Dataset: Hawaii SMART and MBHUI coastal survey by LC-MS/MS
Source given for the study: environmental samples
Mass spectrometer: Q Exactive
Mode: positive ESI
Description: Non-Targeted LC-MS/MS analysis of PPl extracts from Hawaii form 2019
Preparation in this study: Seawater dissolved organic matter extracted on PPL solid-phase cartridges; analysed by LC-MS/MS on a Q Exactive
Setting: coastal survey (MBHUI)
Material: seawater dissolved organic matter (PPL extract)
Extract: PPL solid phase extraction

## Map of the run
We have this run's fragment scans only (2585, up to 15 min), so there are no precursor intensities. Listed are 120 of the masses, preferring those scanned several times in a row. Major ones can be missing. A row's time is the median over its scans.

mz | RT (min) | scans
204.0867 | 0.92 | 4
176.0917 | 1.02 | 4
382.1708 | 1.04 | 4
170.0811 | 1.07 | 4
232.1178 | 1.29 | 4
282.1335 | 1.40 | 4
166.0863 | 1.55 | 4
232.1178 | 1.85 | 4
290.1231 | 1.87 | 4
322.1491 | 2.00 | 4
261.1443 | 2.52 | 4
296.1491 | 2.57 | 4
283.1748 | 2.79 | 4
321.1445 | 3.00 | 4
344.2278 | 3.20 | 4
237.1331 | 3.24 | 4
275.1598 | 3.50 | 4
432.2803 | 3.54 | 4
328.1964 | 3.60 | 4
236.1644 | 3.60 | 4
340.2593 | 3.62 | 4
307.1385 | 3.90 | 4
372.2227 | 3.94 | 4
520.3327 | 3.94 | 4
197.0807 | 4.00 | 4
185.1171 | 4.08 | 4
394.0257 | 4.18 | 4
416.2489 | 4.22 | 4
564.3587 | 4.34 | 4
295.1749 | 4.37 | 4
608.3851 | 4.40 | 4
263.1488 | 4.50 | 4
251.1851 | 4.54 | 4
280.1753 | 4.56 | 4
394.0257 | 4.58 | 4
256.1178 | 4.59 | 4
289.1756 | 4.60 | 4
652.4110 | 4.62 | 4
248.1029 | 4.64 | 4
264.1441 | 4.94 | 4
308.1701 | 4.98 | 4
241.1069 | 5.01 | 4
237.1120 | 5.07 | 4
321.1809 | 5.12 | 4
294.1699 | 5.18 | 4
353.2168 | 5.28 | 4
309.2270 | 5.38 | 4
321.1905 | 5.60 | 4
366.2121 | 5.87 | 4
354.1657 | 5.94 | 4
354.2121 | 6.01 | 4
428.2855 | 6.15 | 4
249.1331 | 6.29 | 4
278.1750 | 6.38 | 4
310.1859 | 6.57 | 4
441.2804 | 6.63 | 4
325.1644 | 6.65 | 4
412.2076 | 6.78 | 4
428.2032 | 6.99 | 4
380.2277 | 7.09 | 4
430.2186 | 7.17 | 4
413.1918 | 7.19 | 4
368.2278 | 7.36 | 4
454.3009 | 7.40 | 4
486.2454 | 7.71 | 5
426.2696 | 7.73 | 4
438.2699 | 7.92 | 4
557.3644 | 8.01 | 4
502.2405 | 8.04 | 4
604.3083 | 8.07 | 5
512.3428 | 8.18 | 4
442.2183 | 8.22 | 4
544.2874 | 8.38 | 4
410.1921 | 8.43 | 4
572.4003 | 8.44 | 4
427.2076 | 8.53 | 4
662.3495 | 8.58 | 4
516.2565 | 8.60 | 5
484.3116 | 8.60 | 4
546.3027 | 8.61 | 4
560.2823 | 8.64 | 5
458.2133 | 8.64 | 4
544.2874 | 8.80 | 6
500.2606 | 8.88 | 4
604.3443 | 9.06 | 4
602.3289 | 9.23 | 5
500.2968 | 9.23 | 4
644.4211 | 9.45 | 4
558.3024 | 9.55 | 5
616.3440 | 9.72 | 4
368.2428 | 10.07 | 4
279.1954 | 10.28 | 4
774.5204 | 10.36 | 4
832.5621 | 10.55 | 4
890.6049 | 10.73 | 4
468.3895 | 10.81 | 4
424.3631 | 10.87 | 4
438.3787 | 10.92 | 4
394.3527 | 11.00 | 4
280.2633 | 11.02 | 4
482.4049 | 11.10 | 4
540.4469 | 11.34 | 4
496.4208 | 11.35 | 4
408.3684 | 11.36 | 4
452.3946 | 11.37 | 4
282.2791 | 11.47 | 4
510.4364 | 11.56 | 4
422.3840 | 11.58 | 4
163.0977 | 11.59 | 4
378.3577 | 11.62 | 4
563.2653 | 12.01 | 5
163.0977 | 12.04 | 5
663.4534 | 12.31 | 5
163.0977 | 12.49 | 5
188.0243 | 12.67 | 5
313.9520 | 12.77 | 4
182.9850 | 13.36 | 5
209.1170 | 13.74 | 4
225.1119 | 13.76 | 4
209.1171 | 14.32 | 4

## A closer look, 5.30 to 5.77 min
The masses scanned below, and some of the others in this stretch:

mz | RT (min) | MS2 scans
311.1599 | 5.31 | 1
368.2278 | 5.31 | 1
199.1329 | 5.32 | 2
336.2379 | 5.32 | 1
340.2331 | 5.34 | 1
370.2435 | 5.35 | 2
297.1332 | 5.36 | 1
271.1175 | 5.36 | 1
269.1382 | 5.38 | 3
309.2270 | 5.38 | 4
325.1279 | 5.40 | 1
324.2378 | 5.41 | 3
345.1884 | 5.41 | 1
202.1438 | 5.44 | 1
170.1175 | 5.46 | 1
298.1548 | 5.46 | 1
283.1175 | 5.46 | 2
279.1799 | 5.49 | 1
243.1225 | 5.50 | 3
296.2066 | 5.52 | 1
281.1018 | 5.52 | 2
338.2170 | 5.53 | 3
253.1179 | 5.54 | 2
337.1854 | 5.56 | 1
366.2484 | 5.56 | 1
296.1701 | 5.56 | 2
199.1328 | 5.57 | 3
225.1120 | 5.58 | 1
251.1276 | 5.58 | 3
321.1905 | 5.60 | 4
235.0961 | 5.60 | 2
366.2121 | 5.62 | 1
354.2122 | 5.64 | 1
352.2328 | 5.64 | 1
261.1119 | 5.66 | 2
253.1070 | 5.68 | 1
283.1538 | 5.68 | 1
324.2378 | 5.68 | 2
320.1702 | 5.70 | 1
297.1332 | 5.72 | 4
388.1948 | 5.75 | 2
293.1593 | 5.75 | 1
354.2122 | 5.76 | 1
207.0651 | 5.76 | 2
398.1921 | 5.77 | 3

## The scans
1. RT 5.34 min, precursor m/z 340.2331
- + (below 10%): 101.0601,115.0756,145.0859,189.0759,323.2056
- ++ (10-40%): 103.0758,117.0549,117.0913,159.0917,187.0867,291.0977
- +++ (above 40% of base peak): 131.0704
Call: C15H34NO7+; most likely C15H30O7 as [M+NH4]+. No structure assigned.
Peaks:
- m/z 145.0859 C7H13O3+
- m/z 131.0704 C6H11O3+
- m/z 117.0913 C6H13O2+
- m/z 117.0549 C5H9O3+
- m/z 115.0756 C6H11O2+
- m/z 103.0758 C5H11O2+
- m/z 101.0601 C5H9O2+

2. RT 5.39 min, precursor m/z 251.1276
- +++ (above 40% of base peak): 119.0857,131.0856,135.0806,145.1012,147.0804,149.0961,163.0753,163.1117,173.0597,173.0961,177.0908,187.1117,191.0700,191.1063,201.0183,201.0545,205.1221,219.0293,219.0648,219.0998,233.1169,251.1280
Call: C14H19O4+; most likely C14H18O4 as [M+H]+. No structure assigned.
Peaks:
- m/z 251.1280 precursor
- m/z 205.1221 C13H17O2+
- m/z 191.1063 C12H15O2+
- m/z 191.0700 C11H11O3+
- m/z 187.1117 C13H15O+
- m/z 177.0908 C11H13O2+
- m/z 173.0961 C12H13O+
- m/z 173.0597 C11H9O2+
- m/z 163.1117 C11H15O+
- m/z 163.0753 C10H11O2+
- m/z 149.0961 C10H13O+
- m/z 147.0804 C10H11O+
- m/z 145.1012 C11H13+
- m/z 135.0806 C9H11O+
- m/z 131.0856 C10H11+
- m/z 119.0857 C9H11+

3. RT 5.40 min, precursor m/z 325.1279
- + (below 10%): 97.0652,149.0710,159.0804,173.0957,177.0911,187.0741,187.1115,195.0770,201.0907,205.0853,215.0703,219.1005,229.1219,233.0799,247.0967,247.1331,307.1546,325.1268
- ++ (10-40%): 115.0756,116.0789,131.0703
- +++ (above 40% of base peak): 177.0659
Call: Small ions: 149.0710 C8H9N2O+, 131.0703 C6H11O3+, 115.0756 C6H11O2+, 97.0652 C6H9O+.

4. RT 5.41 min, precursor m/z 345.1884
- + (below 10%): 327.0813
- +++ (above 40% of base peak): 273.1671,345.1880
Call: Appears at about the same time as scan 1, and the two masses fit one molecule, C15H30O7, as [M+NH4]+ there and [M+Na]+ here. The ion is then C15H30NaO7+.
Candidates for C15H30O7 [M+Na]+, with the chance of each:
- CCCCOCCOCCOCCOCCOCCC(=O)O 0.09
- CC(O)COC(C)COC(C)COC(C)COCCC(=O)O 0.09
- CC(O)COC(C)COC(C)COC(C)COC(C)C(=O)O (in silico) 0.06
- other 0.76
Peaks:
- m/z 345.1880 precursor
- m/z 273.1671 C12H26NaO5+

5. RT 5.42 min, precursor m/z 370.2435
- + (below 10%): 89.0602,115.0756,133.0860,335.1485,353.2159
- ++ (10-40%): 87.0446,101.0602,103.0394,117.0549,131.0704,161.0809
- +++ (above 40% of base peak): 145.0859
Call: C16H36NO8+; most likely C16H32O8 as [M+NH4]+. No structure assigned. Likely class: Carboxylic acids and derivatives.
Peaks:
- m/z 161.0809 C7H13O4+
- m/z 145.0859 C7H13O3+
- m/z 133.0860 C6H13O3+
- m/z 131.0704 C6H11O3+
- m/z 117.0549 C5H9O3+
- m/z 115.0756 C6H11O2+
- m/z 103.0394 C4H7O3+
- m/z 101.0602 C5H9O2+
- m/z 89.0602 C4H9O2+
- m/z 87.0446 C4H7O2+

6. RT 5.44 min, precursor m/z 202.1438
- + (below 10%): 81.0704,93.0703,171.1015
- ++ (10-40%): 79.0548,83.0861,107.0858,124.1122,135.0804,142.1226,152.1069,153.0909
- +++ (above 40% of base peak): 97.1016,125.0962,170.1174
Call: C10H20NO3+; most likely C10H19NO3 as [M+H]+. No structure assigned. Likely class: Fatty Acyls.
Candidates for C10H19NO3 [M+H]+, with the chance of each:
- methyl 9-amino-9-oxononanoate, COC(=O)CCCCCCCC(N)=O 0.42
- 10-amino-10-oxodecanoic acid, NC(=O)CCCCCCCCC(=O)O 0.03
- 8-amino-3,6-dimethyl-8-oxooctanoic acid, CC(CCC(C)CC(=O)O)CC(N)=O 0.03
- other 0.52
Peaks:
- m/z 171.1015 C9H15O3+
- m/z 170.1174 C9H16NO2+
- m/z 153.0909 C9H13O2+
- m/z 152.1069 C9H14NO+
- m/z 142.1226 C8H16NO+
- m/z 135.0804 C9H11O+
- m/z 125.0962 C8H13O+
- m/z 124.1122 C8H14N+
- m/z 107.0858 C8H11+
- m/z 97.1016 C7H13+
- m/z 93.0703 C7H9+
- m/z 83.0861 C6H11+
- m/z 81.0704 C6H9+
- m/z 79.0548 C6H7+

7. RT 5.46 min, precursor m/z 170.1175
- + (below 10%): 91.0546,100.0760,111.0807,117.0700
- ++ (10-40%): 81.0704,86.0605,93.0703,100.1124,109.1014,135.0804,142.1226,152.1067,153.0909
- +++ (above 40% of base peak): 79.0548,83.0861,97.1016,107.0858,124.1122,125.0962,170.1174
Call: The ion is C9H16NO2+. May be an in-source fragment.
Peaks:
- m/z 170.1174 precursor
- m/z 153.0909 C9H13O2+
- m/z 152.1067 C9H14NO+
- m/z 142.1226 C8H16NO+
- m/z 135.0804 C9H11O+
- m/z 125.0962 C8H13O+
- m/z 124.1122 C8H14N+
- m/z 117.0700 C9H9+
- m/z 111.0807 C7H11O+
- m/z 109.1014 C8H13+
- m/z 107.0858 C8H11+
- m/z 100.1124 C6H14N+
- m/z 100.0760 C5H10NO+
- m/z 97.1016 C7H13+
- m/z 93.0703 C7H9+
- m/z 91.0546 C7H7+
- m/z 86.0605 C4H8NO+
- m/z 83.0861 C6H11+
- m/z 81.0704 C6H9+
- m/z 79.0548 C6H7+

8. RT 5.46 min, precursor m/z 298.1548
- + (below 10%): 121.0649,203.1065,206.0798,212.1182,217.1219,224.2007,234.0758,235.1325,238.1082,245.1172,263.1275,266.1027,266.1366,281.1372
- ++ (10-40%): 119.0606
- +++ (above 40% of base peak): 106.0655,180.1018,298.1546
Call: C17H20N3O2+; most likely C17H19N3O2 as [M+H]+. No structure assigned.
Peaks:
- m/z 298.1546 precursor
- m/z 212.1182 C13H14N3+
- m/z 203.1065 C13H15O2+
- m/z 180.1018 C10H14NO2+
- m/z 119.0606 C7H7N2+
- m/z 106.0655 C7H8N+

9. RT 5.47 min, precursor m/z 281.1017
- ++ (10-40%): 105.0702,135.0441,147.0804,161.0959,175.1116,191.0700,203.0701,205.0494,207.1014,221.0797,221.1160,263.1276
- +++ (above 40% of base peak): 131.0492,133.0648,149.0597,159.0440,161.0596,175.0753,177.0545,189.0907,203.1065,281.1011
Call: Neutral losses: C2H2O3 to 207.1014, C5H8O4 to 149.0597, C6H10O4 to 135.0441, C6H8O6 to 105.0702. Small ions: 133.0648 C9H9O+, 131.0492 C9H7O+, 105.0702 C8H9+.

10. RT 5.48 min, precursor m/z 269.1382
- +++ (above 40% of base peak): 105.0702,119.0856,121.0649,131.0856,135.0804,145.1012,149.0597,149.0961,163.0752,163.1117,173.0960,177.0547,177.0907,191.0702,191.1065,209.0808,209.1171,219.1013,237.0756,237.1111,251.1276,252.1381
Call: Neutral losses: H2O to 251.1276, C2H4O2 to 209.1171. Small ions: 131.0856 C10H11+, 121.0649 C8H9O+, 119.0856 C9H11+, 105.0702 C8H9+.

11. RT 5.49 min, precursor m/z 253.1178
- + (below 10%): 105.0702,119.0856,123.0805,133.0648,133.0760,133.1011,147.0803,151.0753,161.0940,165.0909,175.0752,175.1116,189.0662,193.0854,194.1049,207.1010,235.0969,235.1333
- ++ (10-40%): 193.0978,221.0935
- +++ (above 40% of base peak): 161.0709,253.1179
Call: C12H17N2O4+; most likely C12H16N2O4 as [M+H]+. No structure assigned.
Peaks:
- m/z 253.1179 precursor
- m/z 221.0935 C11H13N2O3+
- m/z 194.1049 C10H14N2O2+•
- m/z 193.0978 C10H13N2O2+
- m/z 189.0662 C10H9N2O2+
- m/z 175.0752 C11H11O2+
- m/z 165.0909 C10H13O2+
- m/z 161.0709 C9H9N2O+
- m/z 151.0753 C9H11O2+
- m/z 147.0803 C10H11O+
- m/z 133.1011 C10H13+
- m/z 133.0760 C8H9N2+
- m/z 133.0648 C9H9O+
- m/z 123.0805 C8H11O+
- m/z 119.0856 C9H11+
- m/z 105.0702 C8H9+

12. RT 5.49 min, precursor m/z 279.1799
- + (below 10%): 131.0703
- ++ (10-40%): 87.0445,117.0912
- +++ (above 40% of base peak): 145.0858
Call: C13H27O6+; most likely C13H26O6 as [M+H]+. No structure assigned.
Peaks:
- m/z 145.0858 C7H13O3+
- m/z 131.0703 C6H11O3+
- m/z 117.0912 C6H13O2+
- m/z 87.0445 C4H7O2+

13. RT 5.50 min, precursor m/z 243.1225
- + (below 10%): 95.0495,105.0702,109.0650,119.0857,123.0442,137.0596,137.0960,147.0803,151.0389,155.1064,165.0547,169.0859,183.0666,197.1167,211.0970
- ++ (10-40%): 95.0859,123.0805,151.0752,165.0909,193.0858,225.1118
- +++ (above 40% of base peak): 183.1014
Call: C12H19O5+; most likely C12H18O5 as [M+H]+. No structure assigned.
Peaks:
- m/z 211.0970 C11H15O4+
- m/z 193.0858 C11H13O3+
- m/z 183.1014 C10H15O3+
- m/z 183.0666 C9H11O4+
- m/z 169.0859 C9H13O3+
- m/z 165.0909 C10H13O2+
- m/z 165.0547 C9H9O3+
- m/z 155.1064 C9H15O2+
- m/z 151.0752 C9H11O2+
- m/z 147.0803 C10H11O+
- m/z 137.0960 C9H13O+
- m/z 137.0596 C8H9O2+
- m/z 123.0805 C8H11O+
- m/z 123.0442 C7H7O2+
- m/z 119.0857 C9H11+
- m/z 109.0650 C7H9O+
- m/z 105.0702 C8H9+
- m/z 95.0859 C7H11+
- m/z 95.0495 C6H7O+

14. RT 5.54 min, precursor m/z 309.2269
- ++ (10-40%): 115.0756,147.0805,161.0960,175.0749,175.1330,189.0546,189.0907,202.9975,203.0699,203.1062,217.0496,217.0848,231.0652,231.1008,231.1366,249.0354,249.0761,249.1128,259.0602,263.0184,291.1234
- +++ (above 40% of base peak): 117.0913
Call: Tentatively PPG (5), CC(O)COC(C)COC(C)COC(C)COC(C)CO or a related isomer (C15H32O6, [M+H]+). Much of the strong signal is not assigned to this ion.

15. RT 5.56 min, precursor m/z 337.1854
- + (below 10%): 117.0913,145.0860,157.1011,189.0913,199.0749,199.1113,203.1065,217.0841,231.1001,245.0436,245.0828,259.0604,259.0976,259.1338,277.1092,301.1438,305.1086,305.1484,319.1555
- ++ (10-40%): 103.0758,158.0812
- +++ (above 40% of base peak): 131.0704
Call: Best ion formula, uncertain: C15H29O8+. Another ion of the same compound would help confirm this.
Peaks:
- m/z 203.1065 C13H15O2+
- m/z 189.0913 C12H13O2+
- m/z 157.1011 C12H13+
- m/z 145.0860 C7H13O3+
- m/z 131.0704 C6H11O3+
- m/z 117.0913 C6H13O2+
- m/z 103.0758 C5H11O2+

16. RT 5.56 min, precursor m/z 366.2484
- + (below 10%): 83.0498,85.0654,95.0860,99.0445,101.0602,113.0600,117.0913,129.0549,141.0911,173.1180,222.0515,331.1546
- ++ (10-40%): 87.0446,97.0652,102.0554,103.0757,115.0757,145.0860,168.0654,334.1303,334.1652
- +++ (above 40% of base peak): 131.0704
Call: Best ion formula, uncertain: C17H36NO7+.
Peaks:
- m/z 173.1180 C9H17O3+
- m/z 168.0654 C8H10NO3+
- m/z 145.0860 C7H13O3+
- m/z 141.0911 C8H13O2+
- m/z 131.0704 C6H11O3+
- m/z 129.0549 C6H9O3+
- m/z 117.0913 C6H13O2+
- m/z 115.0757 C6H11O2+
- m/z 113.0600 C6H9O2+
- m/z 103.0757 C5H11O2+
- m/z 102.0554 C4H8NO2+
- m/z 101.0602 C5H9O2+
- m/z 99.0445 C5H7O2+
- m/z 97.0652 C6H9O+
- m/z 95.0860 C7H11+
- m/z 87.0446 C4H7O2+
- m/z 85.0654 C5H9O+
- m/z 83.0498 C5H7O+

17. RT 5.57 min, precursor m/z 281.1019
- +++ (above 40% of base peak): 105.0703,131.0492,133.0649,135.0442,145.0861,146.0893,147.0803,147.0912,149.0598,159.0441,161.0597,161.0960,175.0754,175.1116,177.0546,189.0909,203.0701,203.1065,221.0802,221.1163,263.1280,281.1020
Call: The ion is C14H17O6+.
Peaks:
- m/z 281.1020 precursor
- m/z 203.1065 C13H15O2+
- m/z 203.0701 C12H11O3+
- m/z 189.0909 C12H13O2+
- m/z 177.0546 C10H9O3+
- m/z 175.1116 C12H15O+
- m/z 175.0754 C11H11O2+
- m/z 161.0960 C11H13O+
- m/z 161.0597 C10H9O2+
- m/z 159.0441 C10H7O2+
- m/z 149.0598 C9H9O2+
- m/z 147.0803 C10H11O+
- m/z 145.0861 C7H13O3+
- m/z 135.0442 C8H7O2+
- m/z 133.0649 C9H9O+
- m/z 131.0492 C9H7O+
- m/z 105.0703 C8H9+

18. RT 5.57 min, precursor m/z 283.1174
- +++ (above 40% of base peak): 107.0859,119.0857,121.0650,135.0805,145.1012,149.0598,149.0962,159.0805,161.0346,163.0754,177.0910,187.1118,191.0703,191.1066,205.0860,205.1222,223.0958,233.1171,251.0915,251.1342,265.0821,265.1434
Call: The ion is C14H19O6+.
Peaks:
- m/z 251.0915 C13H15O5+
- m/z 205.1222 C13H17O2+
- m/z 205.0860 C12H13O3+
- m/z 191.1066 C12H15O2+
- m/z 191.0703 C11H11O3+
- m/z 187.1118 C13H15O+
- m/z 177.0910 C11H13O2+
- m/z 163.0754 C10H11O2+
- m/z 159.0805 C11H11O+
- m/z 149.0962 C10H13O+
- m/z 149.0598 C9H9O2+
- m/z 145.1012 C11H13+
- m/z 135.0805 C9H11O+
- m/z 121.0650 C8H9O+
- m/z 119.0857 C9H11+
- m/z 107.0859 C8H11+

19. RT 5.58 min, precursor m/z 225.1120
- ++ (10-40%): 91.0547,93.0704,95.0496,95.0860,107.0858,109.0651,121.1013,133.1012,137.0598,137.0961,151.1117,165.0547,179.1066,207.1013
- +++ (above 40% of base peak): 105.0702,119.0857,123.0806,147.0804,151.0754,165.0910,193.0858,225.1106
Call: Elutes with scan 13, and the two masses fit one molecule, C12H18O5, as [M+H]+ there and [M+H-H2O]+ here. Going by this scan only: Neutral losses: H2O to 207.1013, CH4O to 193.0858, CH2O2 to 179.1066, C2H4O2 to 165.0910. Small ions: 137.0961 C9H13O+, 133.1012 C10H13+, 123.0806 C8H11O+, 121.1013 C9H13+, 119.0857 C9H11+, 109.0651 C7H9O+, 107.0858 C8H11+, 105.0702 C8H9+, 95.0860 C7H11+, 95.0496 C6H7O+, 93.0704 C7H9+, 91.0547 C7H7+. Possible markers: 91.0547 (benzyl or tropylium).

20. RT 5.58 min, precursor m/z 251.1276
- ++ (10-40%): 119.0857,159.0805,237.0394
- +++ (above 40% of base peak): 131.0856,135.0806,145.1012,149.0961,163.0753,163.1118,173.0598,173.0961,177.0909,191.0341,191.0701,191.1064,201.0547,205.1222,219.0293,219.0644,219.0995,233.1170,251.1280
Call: The ion is C14H19O4+.
Candidates for C14H18O4 [M+H]+, with the chance of each:
- Penicillone A, CC1C2CCC(=O)C3C(=O)C1(C)C(=O)C(C)(O)C32 0.06
- CCC12CCC(=O)C(CCC(=O)O)=C1CCC2=O 0.04
- other 0.90
Peaks:
- m/z 251.1280 precursor
- m/z 233.1170 C14H17O3+
- m/z 205.1222 C13H17O2+
- m/z 191.1064 C12H15O2+
- m/z 191.0701 C11H11O3+
- m/z 177.0909 C11H13O2+
- m/z 173.0961 C12H13O+
- m/z 173.0598 C11H9O2+
- m/z 163.1118 C11H15O+
- m/z 163.0753 C10H11O2+
- m/z 159.0805 C11H11O+
- m/z 149.0961 C10H13O+
- m/z 145.1012 C11H13+
- m/z 135.0806 C9H11O+
- m/z 131.0856 C10H11+
- m/z 119.0857 C9H11+

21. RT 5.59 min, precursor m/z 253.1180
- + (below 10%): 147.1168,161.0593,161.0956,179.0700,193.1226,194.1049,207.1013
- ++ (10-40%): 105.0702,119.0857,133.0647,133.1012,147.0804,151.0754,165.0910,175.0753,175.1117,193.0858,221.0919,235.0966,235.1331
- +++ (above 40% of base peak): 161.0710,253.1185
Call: C12H17N2O4+; most likely C12H16N2O4 as [M+H]+. No structure assigned.
Peaks:
- m/z 253.1185 precursor
- m/z 221.0919 C11H13N2O3+
- m/z 194.1049 C10H14N2O2+•
- m/z 193.0858 C11H13O3+
- m/z 179.0700 C10H11O3+
- m/z 175.0753 C11H11O2+
- m/z 165.0910 C10H13O2+
- m/z 161.0710 C9H9N2O+
- m/z 161.0593 C10H9O2+
- m/z 151.0754 C9H11O2+
- m/z 147.1168 C11H15+
- m/z 147.0804 C10H11O+
- m/z 133.1012 C10H13+
- m/z 133.0647 C9H9O+
- m/z 119.0857 C9H11+
- m/z 105.0702 C8H9+

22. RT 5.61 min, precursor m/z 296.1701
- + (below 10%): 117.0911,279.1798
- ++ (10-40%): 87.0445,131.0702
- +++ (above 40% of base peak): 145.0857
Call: C12H26NO7+; most likely C12H22O7 as [M+NH4]+. No structure assigned.
Peaks:
- m/z 145.0857 C7H13O3+
- m/z 131.0702 C6H11O3+
- m/z 117.0911 C6H13O2+
- m/z 87.0445 C4H7O2+

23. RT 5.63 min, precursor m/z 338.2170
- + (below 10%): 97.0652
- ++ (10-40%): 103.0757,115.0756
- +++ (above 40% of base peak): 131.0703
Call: C15H32NO7+; most likely C15H28O7 as [M+NH4]+. No structure assigned.
Peaks:
- m/z 131.0703 C6H11O3+
- m/z 115.0756 C6H11O2+
- m/z 103.0757 C5H11O2+
- m/z 97.0652 C6H9O+

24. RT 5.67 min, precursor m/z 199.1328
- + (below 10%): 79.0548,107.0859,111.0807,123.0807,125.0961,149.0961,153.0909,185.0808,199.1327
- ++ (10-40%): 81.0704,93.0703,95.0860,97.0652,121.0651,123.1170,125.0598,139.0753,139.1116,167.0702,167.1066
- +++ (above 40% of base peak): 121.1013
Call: The ion is C11H19O3+.
Peaks:
- m/z 199.1327 precursor
- m/z 167.1066 C10H15O2+
- m/z 153.0909 C9H13O2+
- m/z 149.0961 C10H13O+
- m/z 139.1116 C9H15O+
- m/z 139.0753 C8H11O2+
- m/z 125.0961 C8H13O+
- m/z 125.0598 C7H9O2+
- m/z 123.1170 C9H15+
- m/z 123.0807 C8H11O+
- m/z 121.1013 C9H13+
- m/z 121.0651 C8H9O+
- m/z 111.0807 C7H11O+
- m/z 107.0859 C8H11+
- m/z 97.0652 C6H9O+
- m/z 95.0860 C7H11+
- m/z 93.0703 C7H9+
- m/z 81.0704 C6H9+
- m/z 79.0548 C6H7+

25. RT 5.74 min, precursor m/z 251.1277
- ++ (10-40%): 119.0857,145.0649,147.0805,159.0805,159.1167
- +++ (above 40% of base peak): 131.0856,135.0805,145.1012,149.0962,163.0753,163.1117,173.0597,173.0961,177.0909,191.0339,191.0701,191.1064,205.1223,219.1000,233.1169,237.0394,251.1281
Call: The ion is C14H19O4+.
Peaks:
- m/z 251.1281 precursor
- m/z 205.1223 C13H17O2+
- m/z 191.1064 C12H15O2+
- m/z 191.0701 C11H11O3+
- m/z 177.0909 C11H13O2+
- m/z 173.0961 C12H13O+
- m/z 173.0597 C11H9O2+
- m/z 163.1117 C11H15O+
- m/z 163.0753 C10H11O2+
- m/z 159.1167 C12H15+
- m/z 159.0805 C11H11O+
- m/z 149.0962 C10H13O+
- m/z 147.0805 C10H11O+
- m/z 145.1012 C11H13+
- m/z 145.0649 C10H9O+
- m/z 135.0805 C9H11O+
- m/z 131.0856 C10H11+
- m/z 119.0857 C9H11+

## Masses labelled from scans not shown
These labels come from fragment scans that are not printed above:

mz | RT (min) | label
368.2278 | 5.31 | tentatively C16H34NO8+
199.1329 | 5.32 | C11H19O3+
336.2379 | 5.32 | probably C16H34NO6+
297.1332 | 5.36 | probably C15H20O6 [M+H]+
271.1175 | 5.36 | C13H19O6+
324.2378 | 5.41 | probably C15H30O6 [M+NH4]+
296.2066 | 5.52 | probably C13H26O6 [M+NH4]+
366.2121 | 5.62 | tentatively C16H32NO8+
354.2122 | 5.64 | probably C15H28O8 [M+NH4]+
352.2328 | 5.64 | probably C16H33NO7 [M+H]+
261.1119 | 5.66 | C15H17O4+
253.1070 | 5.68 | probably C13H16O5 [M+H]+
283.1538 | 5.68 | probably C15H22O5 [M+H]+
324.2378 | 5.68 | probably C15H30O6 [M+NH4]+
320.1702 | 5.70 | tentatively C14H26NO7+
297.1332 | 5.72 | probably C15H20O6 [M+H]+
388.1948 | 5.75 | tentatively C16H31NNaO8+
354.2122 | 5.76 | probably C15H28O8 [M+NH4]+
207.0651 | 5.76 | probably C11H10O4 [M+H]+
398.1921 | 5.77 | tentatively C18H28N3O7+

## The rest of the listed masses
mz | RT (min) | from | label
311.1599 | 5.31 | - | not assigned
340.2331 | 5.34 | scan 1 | probably C15H30O7 [M+NH4]+
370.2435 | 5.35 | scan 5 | probably C16H32O8 [M+NH4]+
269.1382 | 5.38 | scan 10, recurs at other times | not assigned (perhaps background, or a peak's tail)
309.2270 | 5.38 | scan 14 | tentatively PPG (5) or an isomer, C15H32O6 [M+H]+ (the spectrum may be mixed), usually a lab contaminant
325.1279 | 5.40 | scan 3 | not assigned
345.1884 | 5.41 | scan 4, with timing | probably [M+Na]+ of the molecule that gives 340.2331 (C15H30O7)
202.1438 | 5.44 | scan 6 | probably C10H19NO3 [M+H]+
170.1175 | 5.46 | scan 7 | C9H16NO2+
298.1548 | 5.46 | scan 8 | probably C17H19N3O2 [M+H]+
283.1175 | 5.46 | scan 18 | C14H19O6+
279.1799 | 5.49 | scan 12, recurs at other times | probably C13H26O6 [M+H]+ (perhaps background, or a peak's tail)
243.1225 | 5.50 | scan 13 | probably C12H18O5 [M+H]+
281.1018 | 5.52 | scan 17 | C14H17O6+
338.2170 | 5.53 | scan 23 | probably C15H28O7 [M+NH4]+
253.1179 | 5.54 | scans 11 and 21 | probably C12H16N2O4 [M+H]+
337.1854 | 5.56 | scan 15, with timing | probably [M+H]+ of the molecule that gives 354.2122 (C15H28O8)
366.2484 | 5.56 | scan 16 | tentatively C17H36NO7+
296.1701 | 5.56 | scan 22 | probably C12H22O7 [M+NH4]+
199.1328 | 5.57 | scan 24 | C11H19O3+
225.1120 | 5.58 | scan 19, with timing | probably [M+H-H2O]+ of the molecule that gives 243.1225 (C12H18O5)
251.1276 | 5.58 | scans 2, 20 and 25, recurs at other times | probably C14H18O4 [M+H]+ (perhaps background, or a peak's tail)
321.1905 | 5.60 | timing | probably [M+H]+ of the molecule that gives 338.2170 (C15H28O7)
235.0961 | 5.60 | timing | probably [M+H-H2O]+ of the molecule that gives 253.1070 (C13H16O5)
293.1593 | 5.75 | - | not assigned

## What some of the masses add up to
- At 5.34 min, 2 masses probably come from one molecule, C15H30O7: 340.2331 [M+NH4]+ and 345.1884 [M+Na]+.
- At 5.50 min, 2 masses probably come from one molecule, C12H18O5: 243.1225 [M+H]+ and 225.1120 [M+H-H2O]+.
- At 5.53 min, 2 masses probably come from one molecule, C15H28O7: 338.2170 [M+NH4]+ and 321.1905 [M+H]+.
- At 5.64 min, 2 masses probably come from one molecule, C15H28O8: 354.2122 [M+NH4]+ and 337.1854 [M+H]+.
- At 5.68 min, 2 masses probably come from one molecule, C13H16O5: 253.1070 [M+H]+ and 235.0961 [M+H-H2O]+.